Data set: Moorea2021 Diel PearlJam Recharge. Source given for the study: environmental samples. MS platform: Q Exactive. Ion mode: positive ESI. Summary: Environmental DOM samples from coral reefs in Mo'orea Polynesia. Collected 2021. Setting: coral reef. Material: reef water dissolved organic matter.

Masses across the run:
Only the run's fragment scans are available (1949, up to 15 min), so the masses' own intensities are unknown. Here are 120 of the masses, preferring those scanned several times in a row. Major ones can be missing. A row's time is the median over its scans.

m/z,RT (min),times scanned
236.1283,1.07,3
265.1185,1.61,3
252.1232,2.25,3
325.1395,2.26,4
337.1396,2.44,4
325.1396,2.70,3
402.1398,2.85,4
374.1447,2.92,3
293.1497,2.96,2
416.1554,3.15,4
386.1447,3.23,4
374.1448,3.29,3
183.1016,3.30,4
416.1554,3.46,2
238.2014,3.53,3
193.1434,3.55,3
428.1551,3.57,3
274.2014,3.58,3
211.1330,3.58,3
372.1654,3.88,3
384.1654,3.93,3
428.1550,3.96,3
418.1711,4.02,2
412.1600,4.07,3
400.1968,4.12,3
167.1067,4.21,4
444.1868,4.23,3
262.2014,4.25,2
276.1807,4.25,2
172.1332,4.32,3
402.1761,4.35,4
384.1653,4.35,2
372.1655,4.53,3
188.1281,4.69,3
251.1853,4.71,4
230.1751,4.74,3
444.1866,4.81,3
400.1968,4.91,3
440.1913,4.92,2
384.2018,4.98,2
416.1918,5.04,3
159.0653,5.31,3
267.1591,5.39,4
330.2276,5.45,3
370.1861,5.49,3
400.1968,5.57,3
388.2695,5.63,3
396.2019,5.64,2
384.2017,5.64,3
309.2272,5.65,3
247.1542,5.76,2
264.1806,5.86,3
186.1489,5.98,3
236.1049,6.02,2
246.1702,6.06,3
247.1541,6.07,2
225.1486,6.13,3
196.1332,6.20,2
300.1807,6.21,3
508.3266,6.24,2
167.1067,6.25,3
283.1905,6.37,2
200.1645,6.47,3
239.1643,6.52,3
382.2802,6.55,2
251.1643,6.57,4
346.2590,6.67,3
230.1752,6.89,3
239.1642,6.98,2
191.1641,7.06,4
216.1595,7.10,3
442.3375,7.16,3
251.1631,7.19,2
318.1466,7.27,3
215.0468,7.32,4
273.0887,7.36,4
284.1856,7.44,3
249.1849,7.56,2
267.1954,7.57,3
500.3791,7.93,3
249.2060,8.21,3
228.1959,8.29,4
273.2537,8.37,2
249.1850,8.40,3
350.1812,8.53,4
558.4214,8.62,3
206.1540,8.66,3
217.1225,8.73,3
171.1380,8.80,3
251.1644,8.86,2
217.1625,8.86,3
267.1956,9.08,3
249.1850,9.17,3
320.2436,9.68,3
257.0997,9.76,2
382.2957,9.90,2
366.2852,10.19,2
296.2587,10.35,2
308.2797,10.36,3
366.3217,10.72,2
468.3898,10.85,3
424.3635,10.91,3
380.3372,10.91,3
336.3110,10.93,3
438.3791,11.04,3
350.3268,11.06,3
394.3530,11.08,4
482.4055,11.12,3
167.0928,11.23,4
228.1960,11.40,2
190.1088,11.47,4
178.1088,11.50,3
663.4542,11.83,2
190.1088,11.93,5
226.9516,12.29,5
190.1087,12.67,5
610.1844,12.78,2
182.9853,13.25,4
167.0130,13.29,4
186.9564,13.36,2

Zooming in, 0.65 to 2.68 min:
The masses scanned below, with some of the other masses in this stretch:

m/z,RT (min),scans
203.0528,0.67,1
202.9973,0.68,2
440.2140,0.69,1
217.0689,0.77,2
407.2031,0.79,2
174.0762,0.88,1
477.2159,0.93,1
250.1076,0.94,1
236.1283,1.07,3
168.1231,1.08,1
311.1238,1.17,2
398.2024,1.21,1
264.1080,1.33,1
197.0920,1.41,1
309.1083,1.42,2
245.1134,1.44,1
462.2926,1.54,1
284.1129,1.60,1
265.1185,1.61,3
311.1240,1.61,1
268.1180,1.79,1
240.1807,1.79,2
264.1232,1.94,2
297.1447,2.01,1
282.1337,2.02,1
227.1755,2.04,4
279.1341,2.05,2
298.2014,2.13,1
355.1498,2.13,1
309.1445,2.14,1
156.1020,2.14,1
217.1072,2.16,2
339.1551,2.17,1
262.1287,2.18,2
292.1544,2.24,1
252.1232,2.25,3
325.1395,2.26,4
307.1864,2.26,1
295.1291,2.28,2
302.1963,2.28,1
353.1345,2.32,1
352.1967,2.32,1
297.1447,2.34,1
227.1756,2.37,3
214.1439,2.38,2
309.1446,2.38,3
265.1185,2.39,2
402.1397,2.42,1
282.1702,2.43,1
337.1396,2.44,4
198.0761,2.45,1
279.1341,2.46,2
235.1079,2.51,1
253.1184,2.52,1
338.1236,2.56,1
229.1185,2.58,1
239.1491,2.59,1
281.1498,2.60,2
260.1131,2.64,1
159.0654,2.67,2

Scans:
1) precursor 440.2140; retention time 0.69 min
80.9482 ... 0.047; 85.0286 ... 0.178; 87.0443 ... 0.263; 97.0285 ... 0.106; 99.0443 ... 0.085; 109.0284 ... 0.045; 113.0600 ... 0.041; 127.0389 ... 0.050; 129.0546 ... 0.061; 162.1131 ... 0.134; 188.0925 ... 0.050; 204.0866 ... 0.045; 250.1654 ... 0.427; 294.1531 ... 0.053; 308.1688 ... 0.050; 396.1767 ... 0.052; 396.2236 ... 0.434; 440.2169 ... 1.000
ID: Neutral losses: CO2 to 396.2236. Fragments with one fitting formula: 162.1131 C7H16NO3+, 129.0546 C6H9O3+, 127.0389 C6H7O3+, 113.0600 C6H9O2+, 109.0284 C6H5O2+, 99.0443 C5H7O2+, 97.0285 C5H5O2+, 87.0443 C4H7O2+, 85.0286 C4H5O2+. Tentative formulas, best first: C18H34NO11+, score 0.14.

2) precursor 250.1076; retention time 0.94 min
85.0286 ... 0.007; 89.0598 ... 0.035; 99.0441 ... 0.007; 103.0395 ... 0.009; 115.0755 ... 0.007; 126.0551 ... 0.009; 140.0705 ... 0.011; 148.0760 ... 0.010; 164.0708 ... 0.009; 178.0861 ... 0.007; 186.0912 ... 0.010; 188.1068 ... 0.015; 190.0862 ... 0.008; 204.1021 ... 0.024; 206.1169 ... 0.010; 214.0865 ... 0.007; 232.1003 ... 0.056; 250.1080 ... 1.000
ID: Composition C13H16NO4+; not identified further. Estimated probability 0.99.
Peak assignments:
- 250.1080: precursor
- 214.0865: C13H12NO2+ (loss of 2 H2O)
- 206.1169: C12H16NO2+ (loss of CO2)
- 204.1021: C12H14NO2+ (loss of CH2O2)
- 190.0862: C11H12NO2+ (loss of C2H4O2)
- 188.1068: C12H14NO+ (loss of CH2O3)
- 186.0912: C12H12NO+ (loss of CH2O2 + H2O)
- 178.0861: C10H12NO2+ (loss of C3H4O2)
- 164.0708: C9H10NO2+ (loss of C4H6O2)
- 148.0760: C9H10NO+
- 140.0705: C7H10NO2+
- 126.0551: C6H8NO2+
- 115.0755: C6H11O2+
- 103.0395: C4H7O3+
- 99.0441: C5H7O2+
- 89.0598: C4H9O2+
- 85.0286: C4H5O2+

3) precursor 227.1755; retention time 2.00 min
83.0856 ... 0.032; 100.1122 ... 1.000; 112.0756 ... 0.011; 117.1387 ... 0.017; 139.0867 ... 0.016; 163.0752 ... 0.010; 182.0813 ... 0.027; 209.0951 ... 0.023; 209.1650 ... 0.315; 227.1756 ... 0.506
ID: Composition C12H23N2O2+; not identified further. Estimated probability 1.00.
Peak assignments:
- 227.1756: precursor
- 209.1650: C12H21N2O+ (loss of H2O)
- 100.1122: C6H14N+

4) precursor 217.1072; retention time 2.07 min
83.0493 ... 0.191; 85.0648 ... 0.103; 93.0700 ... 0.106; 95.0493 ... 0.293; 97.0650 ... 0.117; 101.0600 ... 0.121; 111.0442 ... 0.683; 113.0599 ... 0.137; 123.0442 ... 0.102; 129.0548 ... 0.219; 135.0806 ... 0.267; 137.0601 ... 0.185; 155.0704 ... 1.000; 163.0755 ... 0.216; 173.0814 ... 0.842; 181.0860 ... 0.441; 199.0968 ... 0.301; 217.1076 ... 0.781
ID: Best ion formula, uncertain: C10H17O5+. Estimated probability 0.89.
Peak assignments:
- 217.1076: precursor
- 199.0968: C10H15O4+ (loss of H2O)
- 181.0860: C10H13O3+ (loss of 2 H2O)
- 173.0814: C8H13O4+ (loss of C2H4O)
- 163.0755: C10H11O2+ (loss of 3 H2O)
- 155.0704: C8H11O3+ (loss of C2H6O2)
- 137.0601: C8H9O2+
- 135.0806: C9H11O+
- 129.0548: C6H9O3+ (loss of C4H8O2)
- 123.0442: C7H7O2+
- 113.0599: C6H9O2+
- 111.0442: C6H7O2+
- 101.0600: C5H9O2+
- 97.0650: C6H9O+
- 95.0493: C6H7O+
- 93.0700: C7H9+
- 85.0648: C5H9O+
- 83.0493: C5H7O+

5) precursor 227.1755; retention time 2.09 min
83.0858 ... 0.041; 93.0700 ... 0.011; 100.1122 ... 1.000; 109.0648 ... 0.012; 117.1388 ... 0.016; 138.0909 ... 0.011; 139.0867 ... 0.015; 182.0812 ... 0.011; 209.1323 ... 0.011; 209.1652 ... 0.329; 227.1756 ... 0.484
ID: Composition C12H23N2O2+; not identified further. Estimated probability 1.00.
Peak assignments:
- 227.1756: precursor
- 209.1652: C12H21N2O+ (loss of H2O)
- 100.1122: C6H14N+
- 83.0858: C6H11+

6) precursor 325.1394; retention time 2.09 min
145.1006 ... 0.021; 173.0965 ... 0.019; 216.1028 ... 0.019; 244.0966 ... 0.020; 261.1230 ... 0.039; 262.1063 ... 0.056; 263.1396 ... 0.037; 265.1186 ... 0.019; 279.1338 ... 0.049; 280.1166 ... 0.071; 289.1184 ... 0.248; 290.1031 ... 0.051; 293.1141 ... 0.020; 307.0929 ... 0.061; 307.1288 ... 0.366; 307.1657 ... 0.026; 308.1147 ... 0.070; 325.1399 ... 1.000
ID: Composition C15H21N2O6+; not identified further. Estimated probability 0.99.
Peak assignments:
- 325.1399: precursor
- 307.1288: C15H19N2O5+ (loss of H2O)
- 293.1141: C14H17N2O5+ (loss of CH4O)
- 290.1031: C15H16NO5+ (loss of H2O + NH3)
- 289.1184: C15H17N2O4+ (loss of 2 H2O)
- 279.1338: C14H19N2O4+ (loss of CH2O2)
- 265.1186: C13H17N2O4+ (loss of C2H4O2)
- 263.1396: C14H19N2O3+ (loss of CH2O3)
- 261.1230: C14H17N2O3+ (loss of CH2O2 + H2O)
- 244.0966: C14H14NO3+
- 216.1028: C13H14NO2+
- 173.0965: C12H13O+
- 145.1006: C11H13+

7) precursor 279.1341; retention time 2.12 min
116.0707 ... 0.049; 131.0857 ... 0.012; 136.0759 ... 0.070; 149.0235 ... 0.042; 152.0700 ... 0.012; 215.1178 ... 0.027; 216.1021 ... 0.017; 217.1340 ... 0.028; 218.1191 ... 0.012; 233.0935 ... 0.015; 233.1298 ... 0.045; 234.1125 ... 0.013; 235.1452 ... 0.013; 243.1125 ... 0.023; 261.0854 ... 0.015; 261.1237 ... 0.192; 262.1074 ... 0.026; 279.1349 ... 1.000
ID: Composition C14H19N2O4+; not identified further. Estimated probability 0.99.
Peak assignments:
- 279.1349: precursor
- 262.1074: C14H16NO4+ (loss of NH3)
- 261.1237: C14H17N2O3+ (loss of H2O)
- 243.1125: C14H15N2O2+ (loss of 2 H2O)
- 235.1452: C13H19N2O2+ (loss of CO2)
- 234.1125: C13H16NO3+ (loss of CH3NO)
- 217.1340: C13H17N2O+ (loss of CH2O3)
- 216.1021: C13H14NO2+ (loss of CH5NO2)
- 215.1178: C13H15N2O+ (loss of CH2O2 + H2O)
- 152.0700: C8H10NO2+
- 149.0235: C8H5O3+
- 136.0759: C8H10NO+
- 131.0857: C10H11+
- 116.0707: C5H10NO2+

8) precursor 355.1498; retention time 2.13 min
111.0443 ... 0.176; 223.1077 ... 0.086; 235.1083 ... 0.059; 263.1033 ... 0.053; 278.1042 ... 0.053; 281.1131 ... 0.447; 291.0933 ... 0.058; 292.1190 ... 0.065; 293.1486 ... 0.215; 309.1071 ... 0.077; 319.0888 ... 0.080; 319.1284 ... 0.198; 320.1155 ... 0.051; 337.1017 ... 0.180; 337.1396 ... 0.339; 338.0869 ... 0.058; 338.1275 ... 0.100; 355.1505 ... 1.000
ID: C16H23N2O7+; most likely C16H22N2O7 as [M+H]+. No structure assigned. Estimated probability 0.77.
Peak assignments:
- 355.1505: precursor
- 337.1396: C16H21N2O6+ (loss of H2O)
- 319.1284: C16H19N2O5+ (loss of 2 H2O)
- 292.1190: C15H18NO5+ (loss of CH5NO2)
- 281.1131: C13H17N2O5+ (loss of C3H6O2)
- 263.1033: C13H15N2O4+ (loss of C3H8O3)
- 235.1083: C12H15N2O3+
- 223.1077: C11H15N2O3+
- 111.0443: C6H7O2+

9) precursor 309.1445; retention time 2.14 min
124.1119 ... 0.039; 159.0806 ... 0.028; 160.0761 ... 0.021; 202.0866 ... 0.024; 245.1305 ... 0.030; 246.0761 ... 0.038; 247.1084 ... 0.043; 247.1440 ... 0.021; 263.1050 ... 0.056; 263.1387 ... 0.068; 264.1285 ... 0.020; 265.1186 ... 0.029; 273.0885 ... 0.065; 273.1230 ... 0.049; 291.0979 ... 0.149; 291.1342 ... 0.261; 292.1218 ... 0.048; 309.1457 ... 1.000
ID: Composition C15H21N2O5+; not identified further. Estimated probability 0.99.
Peak assignments:
- 309.1457: precursor
- 291.1342: C15H19N2O4+ (loss of H2O)
- 273.1230: C15H17N2O3+ (loss of 2 H2O)
- 265.1186: C13H17N2O4+ (loss of C2H4O)
- 263.1387: C14H19N2O3+ (loss of CH2O2)
- 247.1440: C14H19N2O2+ (loss of CH2O3)
- 247.1084: C13H15N2O3+ (loss of C2H6O2)
- 246.0761: C13H12NO4+
- 202.0866: C12H12NO2+
- 160.0761: C10H10NO+
- 159.0806: C11H11O+
- 124.1119: C8H14N+

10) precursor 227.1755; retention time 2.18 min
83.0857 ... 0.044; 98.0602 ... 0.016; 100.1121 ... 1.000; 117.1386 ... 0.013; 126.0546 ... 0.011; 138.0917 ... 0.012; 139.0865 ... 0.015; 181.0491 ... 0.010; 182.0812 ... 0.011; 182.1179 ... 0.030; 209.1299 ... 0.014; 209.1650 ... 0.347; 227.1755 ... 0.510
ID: Composition C12H23N2O2+; not identified further. Estimated probability 1.00.
Peak assignments:
- 227.1755: precursor
- 209.1650: C12H21N2O+ (loss of H2O)
- 100.1121: C6H14N+
- 83.0857: C6H11+

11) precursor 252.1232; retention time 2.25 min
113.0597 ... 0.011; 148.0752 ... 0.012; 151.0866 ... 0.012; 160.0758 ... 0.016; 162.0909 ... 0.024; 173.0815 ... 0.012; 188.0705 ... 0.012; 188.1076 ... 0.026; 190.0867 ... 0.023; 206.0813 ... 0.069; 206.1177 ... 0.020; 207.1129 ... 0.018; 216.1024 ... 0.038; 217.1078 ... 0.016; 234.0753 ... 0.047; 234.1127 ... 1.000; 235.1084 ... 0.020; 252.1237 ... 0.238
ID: C13H18NO4+; most likely C13H17NO4 as [M+H]+. No structure assigned. Estimated probability 0.96.
Peak assignments:
- 252.1237: precursor
- 234.1127: C13H16NO3+ (loss of H2O)
- 206.0813: C11H12NO3+ (loss of C2H6O)

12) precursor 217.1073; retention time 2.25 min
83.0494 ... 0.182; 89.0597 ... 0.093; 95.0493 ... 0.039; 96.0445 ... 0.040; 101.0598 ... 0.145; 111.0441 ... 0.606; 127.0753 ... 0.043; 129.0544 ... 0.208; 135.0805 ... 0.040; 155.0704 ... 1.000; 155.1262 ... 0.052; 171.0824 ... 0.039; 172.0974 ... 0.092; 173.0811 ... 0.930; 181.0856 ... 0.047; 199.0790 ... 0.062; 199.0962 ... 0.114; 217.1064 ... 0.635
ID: Composition C10H17O5+; not identified further. Estimated probability 0.99.
Peak assignments:
- 217.1064: precursor
- 199.0962: C10H15O4+ (loss of H2O)
- 181.0856: C10H13O3+ (loss of 2 H2O)
- 173.0811: C8H13O4+ (loss of C2H4O)
- 155.0704: C8H11O3+ (loss of C2H6O2)
- 135.0805: C9H11O+
- 129.0544: C6H9O3+ (loss of C4H8O2)
- 127.0753: C7H11O2+ (loss of C3H6O3)
- 111.0441: C6H7O2+
- 101.0598: C5H9O2+
- 89.0597: C4H9O2+
- 83.0494: C5H7O+

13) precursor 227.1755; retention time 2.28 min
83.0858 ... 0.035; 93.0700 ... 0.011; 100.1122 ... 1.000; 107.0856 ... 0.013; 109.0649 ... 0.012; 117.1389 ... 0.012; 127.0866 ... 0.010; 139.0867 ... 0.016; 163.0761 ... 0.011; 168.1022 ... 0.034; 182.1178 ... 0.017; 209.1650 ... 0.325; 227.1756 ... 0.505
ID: Composition C12H23N2O2+; not identified further. Estimated probability 1.00.
Peak assignments:
- 227.1756: precursor
- 209.1650: C12H21N2O+ (loss of H2O)
- 100.1122: C6H14N+

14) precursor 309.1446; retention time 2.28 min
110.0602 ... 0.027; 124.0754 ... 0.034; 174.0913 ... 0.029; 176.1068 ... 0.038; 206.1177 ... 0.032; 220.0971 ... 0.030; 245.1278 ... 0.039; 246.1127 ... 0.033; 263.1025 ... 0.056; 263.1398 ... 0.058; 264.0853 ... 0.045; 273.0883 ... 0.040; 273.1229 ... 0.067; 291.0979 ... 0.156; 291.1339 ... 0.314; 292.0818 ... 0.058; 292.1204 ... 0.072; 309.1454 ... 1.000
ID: Composition C15H21N2O5+; not identified further. Estimated probability 0.99.
Peak assignments:
- 309.1454: precursor
- 291.1339: C15H19N2O4+ (loss of H2O)
- 273.1229: C15H17N2O3+ (loss of 2 H2O)
- 263.1398: C14H19N2O3+ (loss of CH2O2)
- 263.1025: C13H15N2O4+ (loss of C2H6O)
- 246.1127: C14H16NO3+ (loss of CH5NO2)
- 245.1278: C14H17N2O2+ (loss of CH2O2 + H2O)
- 220.0971: C12H14NO3+ (loss of C3H7NO2)
- 206.1177: C12H16NO2+
- 176.1068: C11H14NO+
- 174.0913: C11H12NO+
- 124.0754: C7H10NO+
- 110.0602: C6H8NO+

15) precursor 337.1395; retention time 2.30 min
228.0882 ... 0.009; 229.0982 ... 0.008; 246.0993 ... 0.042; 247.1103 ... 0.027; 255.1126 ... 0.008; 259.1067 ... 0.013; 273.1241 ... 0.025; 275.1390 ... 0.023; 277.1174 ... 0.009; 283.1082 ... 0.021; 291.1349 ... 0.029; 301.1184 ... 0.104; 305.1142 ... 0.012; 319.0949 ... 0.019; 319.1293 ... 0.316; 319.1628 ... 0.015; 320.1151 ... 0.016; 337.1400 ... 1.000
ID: C16H21N2O6+; most likely C16H20N2O6 as [M+H]+. No structure assigned. Estimated probability 0.93.
Peak assignments:
- 337.1400: precursor
- 319.1293: C16H19N2O5+ (loss of H2O)
- 301.1184: C16H17N2O4+ (loss of 2 H2O)
- 291.1349: C15H19N2O4+ (loss of CH2O2)
- 283.1082: C16H15N2O3+ (loss of 3 H2O)
- 275.1390: C15H19N2O3+ (loss of CH2O3)
- 273.1241: C15H17N2O3+ (loss of CH2O2 + H2O)
- 246.0993: C13H14N2O3+•

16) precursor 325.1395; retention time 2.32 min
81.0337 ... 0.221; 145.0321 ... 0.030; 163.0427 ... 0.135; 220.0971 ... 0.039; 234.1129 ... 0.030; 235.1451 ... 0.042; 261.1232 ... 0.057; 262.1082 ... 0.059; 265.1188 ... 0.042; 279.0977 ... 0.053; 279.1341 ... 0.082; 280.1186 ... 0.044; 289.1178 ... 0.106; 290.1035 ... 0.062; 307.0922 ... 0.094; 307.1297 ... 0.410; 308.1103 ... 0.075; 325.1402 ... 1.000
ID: Composition C15H21N2O6+; not identified further. Estimated probability 0.99.
Peak assignments:
- 325.1402: precursor
- 307.1297: C15H19N2O5+ (loss of H2O)
- 290.1035: C15H16NO5+ (loss of H2O + NH3)
- 289.1178: C15H17N2O4+ (loss of 2 H2O)
- 280.1186: C14H18NO5+ (loss of CH3NO)
- 279.1341: C14H19N2O4+ (loss of CH2O2)
- 279.0977: C13H15N2O5+ (loss of C2H6O)
- 265.1188: C13H17N2O4+ (loss of C2H4O2)
- 262.1082: C14H16NO4+ (loss of CH5NO2)
- 261.1232: C14H17N2O3+ (loss of CH2O2 + H2O)
- 235.1451: C13H19N2O2+ (loss of C2H2O4)
- 234.1129: C13H16NO3+ (loss of C2H5NO3)
- 220.0971: C12H14NO3+
- 81.0337: C5H5O+

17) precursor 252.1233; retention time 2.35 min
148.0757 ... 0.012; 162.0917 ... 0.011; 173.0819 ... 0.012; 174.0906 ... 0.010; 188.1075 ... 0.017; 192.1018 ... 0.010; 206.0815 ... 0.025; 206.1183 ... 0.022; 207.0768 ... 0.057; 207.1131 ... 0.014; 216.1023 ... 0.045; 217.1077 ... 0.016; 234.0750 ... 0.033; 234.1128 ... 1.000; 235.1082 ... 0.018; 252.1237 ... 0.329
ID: C13H18NO4+; most likely C13H17NO4 as [M+H]+. No structure assigned. Estimated probability 0.96.
Peak assignments:
- 252.1237: precursor
- 234.1128: C13H16NO3+ (loss of H2O)
- 216.1023: C13H14NO2+ (loss of 2 H2O)

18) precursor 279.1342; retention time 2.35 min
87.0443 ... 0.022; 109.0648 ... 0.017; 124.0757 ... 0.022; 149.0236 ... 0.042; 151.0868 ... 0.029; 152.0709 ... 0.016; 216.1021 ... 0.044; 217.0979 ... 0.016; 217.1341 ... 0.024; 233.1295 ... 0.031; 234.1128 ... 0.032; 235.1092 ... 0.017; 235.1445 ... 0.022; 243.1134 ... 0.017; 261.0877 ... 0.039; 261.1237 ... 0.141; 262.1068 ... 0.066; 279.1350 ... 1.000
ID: Composition C14H19N2O4+; not identified further. Estimated probability 0.95.
Peak assignments:
- 279.1350: precursor
- 262.1068: C14H16NO4+ (loss of NH3)
- 261.1237: C14H17N2O3+ (loss of H2O)
- 243.1134: C14H15N2O2+ (loss of 2 H2O)
- 235.1445: C13H19N2O2+ (loss of CO2)
- 234.1128: C13H16NO3+ (loss of CH3NO)
- 233.1295: C13H17N2O2+ (loss of CH2O2)
- 217.1341: C13H17N2O+ (loss of CH2O3)
- 217.0979: C12H13N2O2+ (loss of C2H6O2)
- 216.1021: C13H14NO2+ (loss of CH5NO2)
- 152.0709: C8H10NO2+
- 151.0868: C8H11N2O+
- 149.0236: C8H5O3+
- 124.0757: C7H10NO+
- 109.0648: C7H9O+
- 87.0443: C4H7O2+

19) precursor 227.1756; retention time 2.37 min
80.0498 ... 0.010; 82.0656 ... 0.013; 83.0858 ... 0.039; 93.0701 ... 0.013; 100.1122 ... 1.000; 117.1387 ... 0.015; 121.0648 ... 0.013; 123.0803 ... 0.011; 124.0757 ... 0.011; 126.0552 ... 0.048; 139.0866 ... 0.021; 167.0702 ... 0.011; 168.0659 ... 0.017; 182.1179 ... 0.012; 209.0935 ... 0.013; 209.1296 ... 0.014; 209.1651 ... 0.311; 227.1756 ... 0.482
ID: Composition C12H23N2O2+; not identified further. Estimated probability 1.00.
Peak assignments:
- 227.1756: precursor
- 209.1651: C12H21N2O+ (loss of H2O)
- 126.0552: C6H8NO2+
- 100.1122: C6H14N+

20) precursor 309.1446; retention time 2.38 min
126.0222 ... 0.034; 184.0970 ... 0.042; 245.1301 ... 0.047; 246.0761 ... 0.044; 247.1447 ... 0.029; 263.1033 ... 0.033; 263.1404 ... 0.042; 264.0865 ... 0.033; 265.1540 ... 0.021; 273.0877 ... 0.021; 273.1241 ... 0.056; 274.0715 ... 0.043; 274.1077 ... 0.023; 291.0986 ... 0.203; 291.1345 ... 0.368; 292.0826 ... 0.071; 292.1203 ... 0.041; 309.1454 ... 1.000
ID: Composition C15H21N2O5+; not identified further. Estimated probability 0.99.
Peak assignments:
- 309.1454: precursor
- 291.1345: C15H19N2O4+ (loss of H2O)
- 274.1077: C15H16NO4+ (loss of H2O + NH3)
- 273.1241: C15H17N2O3+ (loss of 2 H2O)
- 265.1540: C14H21N2O3+ (loss of CO2)
- 264.0865: C13H14NO5+ (loss of C2H7N)
- 263.1033: C13H15N2O4+ (loss of C2H6O)
- 247.1447: C14H19N2O2+ (loss of CH2O3)
- 246.0761: C13H12NO4+
- 184.0970: C9H14NO3+

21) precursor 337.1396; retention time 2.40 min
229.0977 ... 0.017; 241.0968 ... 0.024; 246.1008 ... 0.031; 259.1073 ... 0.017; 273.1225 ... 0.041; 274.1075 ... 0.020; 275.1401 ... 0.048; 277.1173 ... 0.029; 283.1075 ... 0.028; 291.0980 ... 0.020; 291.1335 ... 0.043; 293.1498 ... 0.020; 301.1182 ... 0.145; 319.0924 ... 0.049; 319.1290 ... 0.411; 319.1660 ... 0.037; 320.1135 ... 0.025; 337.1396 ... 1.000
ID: C16H21N2O6+; most likely C16H20N2O6 as [M+H]+. No structure assigned. Estimated probability 0.91.
Peak assignments:
- 337.1396: precursor
- 320.1135: C16H18NO6+ (loss of NH3)
- 319.1290: C16H19N2O5+ (loss of H2O)
- 301.1182: C16H17N2O4+ (loss of 2 H2O)
- 293.1498: C15H21N2O4+ (loss of CO2)
- 291.1335: C15H19N2O4+ (loss of CH2O2)
- 291.0980: C14H15N2O5+ (loss of C2H6O)
- 283.1075: C16H15N2O3+ (loss of 3 H2O)
- 275.1401: C15H19N2O3+ (loss of CH2O3)
- 274.1075: C15H16NO4+ (loss of CH5NO2)
- 259.1073: C14H15N2O3+ (loss of C2H6O3)
- 241.0968: C14H13N2O2+
- 229.0977: C13H13N2O2+

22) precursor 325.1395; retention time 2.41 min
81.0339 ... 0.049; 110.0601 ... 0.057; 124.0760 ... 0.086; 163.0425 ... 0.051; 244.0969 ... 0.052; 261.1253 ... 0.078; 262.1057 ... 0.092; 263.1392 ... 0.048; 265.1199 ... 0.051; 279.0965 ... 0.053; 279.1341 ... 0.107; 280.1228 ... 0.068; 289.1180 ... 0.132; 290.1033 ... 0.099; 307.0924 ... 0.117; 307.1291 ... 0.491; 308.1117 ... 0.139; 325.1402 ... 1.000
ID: Composition C15H21N2O6+; not identified further. Estimated probability 0.99.
Peak assignments:
- 325.1402: precursor
- 307.1291: C15H19N2O5+ (loss of H2O)
- 290.1033: C15H16NO5+ (loss of H2O + NH3)
- 289.1180: C15H17N2O4+ (loss of 2 H2O)
- 279.1341: C14H19N2O4+ (loss of CH2O2)
- 263.1392: C14H19N2O3+ (loss of CH2O3)
- 244.0969: C14H14NO3+
- 124.0760: C7H10NO+
- 110.0601: C6H8NO+
- 81.0339: C5H5O+

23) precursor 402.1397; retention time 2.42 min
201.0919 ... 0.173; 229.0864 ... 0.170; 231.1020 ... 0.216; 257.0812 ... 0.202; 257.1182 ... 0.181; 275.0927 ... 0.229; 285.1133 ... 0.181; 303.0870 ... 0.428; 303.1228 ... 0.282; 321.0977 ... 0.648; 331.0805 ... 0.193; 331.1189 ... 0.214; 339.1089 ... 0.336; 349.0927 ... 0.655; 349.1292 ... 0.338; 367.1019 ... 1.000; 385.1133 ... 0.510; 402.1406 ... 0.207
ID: C17H24NO10+; most likely C17H20O10 as [M+NH4]+. No structure assigned. Estimated probability 0.98.
Peak assignments:
- 402.1406: precursor
- 385.1133: C17H21O10+ (loss of NH3)
- 367.1019: C17H19O9+ (loss of H2O + NH3)
- 349.0927: C17H17O8+ (loss of 2 H2O + NH3)
- 331.0805: C17H15O7+
- 321.0977: C16H17O7+
- 303.0870: C16H15O6+
- 275.0927: C15H15O5+
- 257.1182: C16H17O3+
- 257.0812: C15H13O4+
- 231.1020: C14H15O3+
- 229.0864: C14H13O3+
- 201.0919: C13H13O2+

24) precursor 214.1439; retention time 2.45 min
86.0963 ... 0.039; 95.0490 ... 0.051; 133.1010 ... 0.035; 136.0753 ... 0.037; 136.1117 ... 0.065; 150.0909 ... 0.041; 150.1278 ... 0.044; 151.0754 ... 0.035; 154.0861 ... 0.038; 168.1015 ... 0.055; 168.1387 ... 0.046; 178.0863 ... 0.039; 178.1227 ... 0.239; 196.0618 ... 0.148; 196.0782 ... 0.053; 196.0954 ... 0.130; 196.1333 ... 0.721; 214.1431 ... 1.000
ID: C11H20NO3+; most likely C11H19NO3 as [M+H]+. No structure assigned. Estimated probability 0.83.
Peak assignments:
- 214.1431: precursor
- 196.1333: C11H18NO2+ (loss of H2O)
- 178.1227: C11H16NO+ (loss of 2 H2O)
- 168.1387: C10H18NO+ (loss of CH2O2)
- 168.1015: C9H14NO2+ (loss of C2H6O)
- 154.0861: C8H12NO2+ (loss of C3H8O)
- 151.0754: C9H11O2+
- 150.1278: C10H16N+ (loss of CH2O2 + H2O)
- 150.0909: C9H12NO+
- 136.1117: C9H14N+ (loss of C2H6O3)
- 136.0753: C8H10NO+
- 133.1010: C10H13+
- 95.0490: C6H7O+
- 86.0963: C5H12N+

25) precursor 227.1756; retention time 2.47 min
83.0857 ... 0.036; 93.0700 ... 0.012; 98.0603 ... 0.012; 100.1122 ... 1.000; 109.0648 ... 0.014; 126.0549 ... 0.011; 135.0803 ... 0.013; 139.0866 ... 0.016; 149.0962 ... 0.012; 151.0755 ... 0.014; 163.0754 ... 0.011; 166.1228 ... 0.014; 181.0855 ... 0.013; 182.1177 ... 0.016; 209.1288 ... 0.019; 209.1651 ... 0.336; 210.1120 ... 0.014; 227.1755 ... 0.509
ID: Composition C12H23N2O2+; not identified further. Estimated probability 1.00.
Peak assignments:
- 227.1755: precursor
- 209.1651: C12H21N2O+ (loss of H2O)
- 100.1122: C6H14N+

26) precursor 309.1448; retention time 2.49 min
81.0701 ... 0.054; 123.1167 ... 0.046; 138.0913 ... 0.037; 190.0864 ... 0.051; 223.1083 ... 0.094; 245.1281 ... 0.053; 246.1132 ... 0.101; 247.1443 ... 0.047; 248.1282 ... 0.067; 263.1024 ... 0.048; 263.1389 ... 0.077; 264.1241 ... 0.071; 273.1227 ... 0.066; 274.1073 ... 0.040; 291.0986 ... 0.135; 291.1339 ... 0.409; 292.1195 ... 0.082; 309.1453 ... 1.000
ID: Composition C15H21N2O5+; not identified further. Estimated probability 0.99.
Peak assignments:
- 309.1453: precursor
- 291.1339: C15H19N2O4+ (loss of H2O)
- 274.1073: C15H16NO4+ (loss of H2O + NH3)
- 273.1227: C15H17N2O3+ (loss of 2 H2O)
- 264.1241: C14H18NO4+ (loss of CH3NO)
- 263.1389: C14H19N2O3+ (loss of CH2O2)
- 263.1024: C13H15N2O4+ (loss of C2H6O)
- 248.1282: C14H18NO3+ (loss of CH3NO2)
- 247.1443: C14H19N2O2+ (loss of CH2O3)
- 246.1132: C14H16NO3+ (loss of CH5NO2)
- 245.1281: C14H17N2O2+ (loss of CH2O2 + H2O)
- 223.1083: C11H15N2O3+ (loss of C4H6O2)
- 190.0864: C11H12NO2+
- 138.0913: C8H12NO+
- 123.1167: C9H15+
- 81.0701: C6H9+

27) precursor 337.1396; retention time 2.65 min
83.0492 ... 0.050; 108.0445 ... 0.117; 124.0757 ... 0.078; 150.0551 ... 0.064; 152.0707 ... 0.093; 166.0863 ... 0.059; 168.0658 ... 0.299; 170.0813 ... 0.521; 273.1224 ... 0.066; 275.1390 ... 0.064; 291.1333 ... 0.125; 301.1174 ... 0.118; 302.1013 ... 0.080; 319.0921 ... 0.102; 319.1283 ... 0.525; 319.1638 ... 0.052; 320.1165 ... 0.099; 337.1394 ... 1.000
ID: C16H21N2O6+; most likely C16H20N2O6 as [M+H]+. No structure assigned. Estimated probability 0.73.
Peak assignments:
- 337.1394: precursor
- 319.1283: C16H19N2O5+ (loss of H2O)
- 291.1333: C15H19N2O4+ (loss of CH2O2)
- 275.1390: C15H19N2O3+ (loss of CH2O3)
- 170.0813: C8H12NO3+
- 168.0658: C8H10NO3+
- 166.0863: C9H12NO2+
- 152.0707: C8H10NO2+
- 150.0551: C8H8NO2+
- 124.0757: C7H10NO+
- 108.0445: C6H6NO+
- 83.0492: C5H7O+

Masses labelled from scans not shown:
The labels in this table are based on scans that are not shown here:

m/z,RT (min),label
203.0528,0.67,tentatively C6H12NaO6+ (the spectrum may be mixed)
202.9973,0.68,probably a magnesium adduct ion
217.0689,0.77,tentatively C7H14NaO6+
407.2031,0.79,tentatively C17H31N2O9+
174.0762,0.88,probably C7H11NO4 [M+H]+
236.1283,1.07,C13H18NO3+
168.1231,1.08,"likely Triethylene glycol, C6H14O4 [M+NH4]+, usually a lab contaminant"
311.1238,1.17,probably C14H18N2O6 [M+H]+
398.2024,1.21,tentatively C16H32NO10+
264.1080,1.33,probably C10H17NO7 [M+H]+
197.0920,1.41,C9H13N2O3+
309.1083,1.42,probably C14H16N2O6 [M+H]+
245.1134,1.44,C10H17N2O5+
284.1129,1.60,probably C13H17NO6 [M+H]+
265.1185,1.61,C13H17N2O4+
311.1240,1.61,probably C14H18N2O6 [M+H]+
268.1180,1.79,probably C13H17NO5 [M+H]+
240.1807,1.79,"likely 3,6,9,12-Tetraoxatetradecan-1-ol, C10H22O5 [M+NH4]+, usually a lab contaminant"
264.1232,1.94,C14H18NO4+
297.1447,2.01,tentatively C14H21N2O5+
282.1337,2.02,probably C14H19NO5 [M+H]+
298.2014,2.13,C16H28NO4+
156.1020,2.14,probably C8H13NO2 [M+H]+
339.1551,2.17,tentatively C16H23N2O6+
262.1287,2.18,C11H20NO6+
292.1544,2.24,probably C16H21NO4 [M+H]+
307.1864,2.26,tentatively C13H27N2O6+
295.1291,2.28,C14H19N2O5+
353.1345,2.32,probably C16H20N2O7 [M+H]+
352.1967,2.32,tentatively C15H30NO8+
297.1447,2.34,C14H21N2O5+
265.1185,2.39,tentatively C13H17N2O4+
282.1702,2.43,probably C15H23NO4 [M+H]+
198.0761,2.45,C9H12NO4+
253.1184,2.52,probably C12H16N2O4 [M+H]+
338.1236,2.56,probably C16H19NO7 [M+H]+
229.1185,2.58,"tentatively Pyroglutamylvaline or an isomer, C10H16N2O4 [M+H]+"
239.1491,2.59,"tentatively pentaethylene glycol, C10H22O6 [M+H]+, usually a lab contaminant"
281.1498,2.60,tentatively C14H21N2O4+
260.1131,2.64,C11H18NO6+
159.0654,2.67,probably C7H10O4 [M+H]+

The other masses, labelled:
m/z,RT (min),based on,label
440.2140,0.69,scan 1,unassigned
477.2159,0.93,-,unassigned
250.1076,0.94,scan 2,C13H16NO4+
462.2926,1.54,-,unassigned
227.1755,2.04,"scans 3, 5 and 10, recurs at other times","C12H23N2O2+ (perhaps background, or a peak's tail)"
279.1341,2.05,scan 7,C14H19N2O4+
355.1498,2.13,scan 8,probably C16H22N2O7 [M+H]+
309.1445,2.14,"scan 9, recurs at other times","C15H21N2O5+ (perhaps background, or a peak's tail)"
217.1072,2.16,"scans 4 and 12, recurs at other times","tentatively C10H17O5+ (perhaps background, or a peak's tail)"
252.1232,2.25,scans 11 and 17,probably C13H17NO4 [M+H]+
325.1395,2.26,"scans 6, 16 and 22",C15H21N2O6+
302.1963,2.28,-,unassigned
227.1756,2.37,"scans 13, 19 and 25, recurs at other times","C12H23N2O2+ (perhaps background, or a peak's tail)"
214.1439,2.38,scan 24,probably C11H19NO3 [M+H]+
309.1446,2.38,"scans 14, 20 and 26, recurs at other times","C15H21N2O5+ (perhaps background, or a peak's tail)"
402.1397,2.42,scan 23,probably C17H20O10 [M+NH4]+
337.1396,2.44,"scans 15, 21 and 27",probably C16H20N2O6 [M+H]+
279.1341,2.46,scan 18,C14H19N2O4+
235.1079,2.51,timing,probably [M+H-H2O]+ of the molecule that gives 253.1184 (C12H16N2O4)

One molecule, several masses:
- At 2.52 min, 2 masses probably come from one molecule, C12H16N2O4: 253.1184 [M+H]+ and 235.1079 [M+H-H2O]+.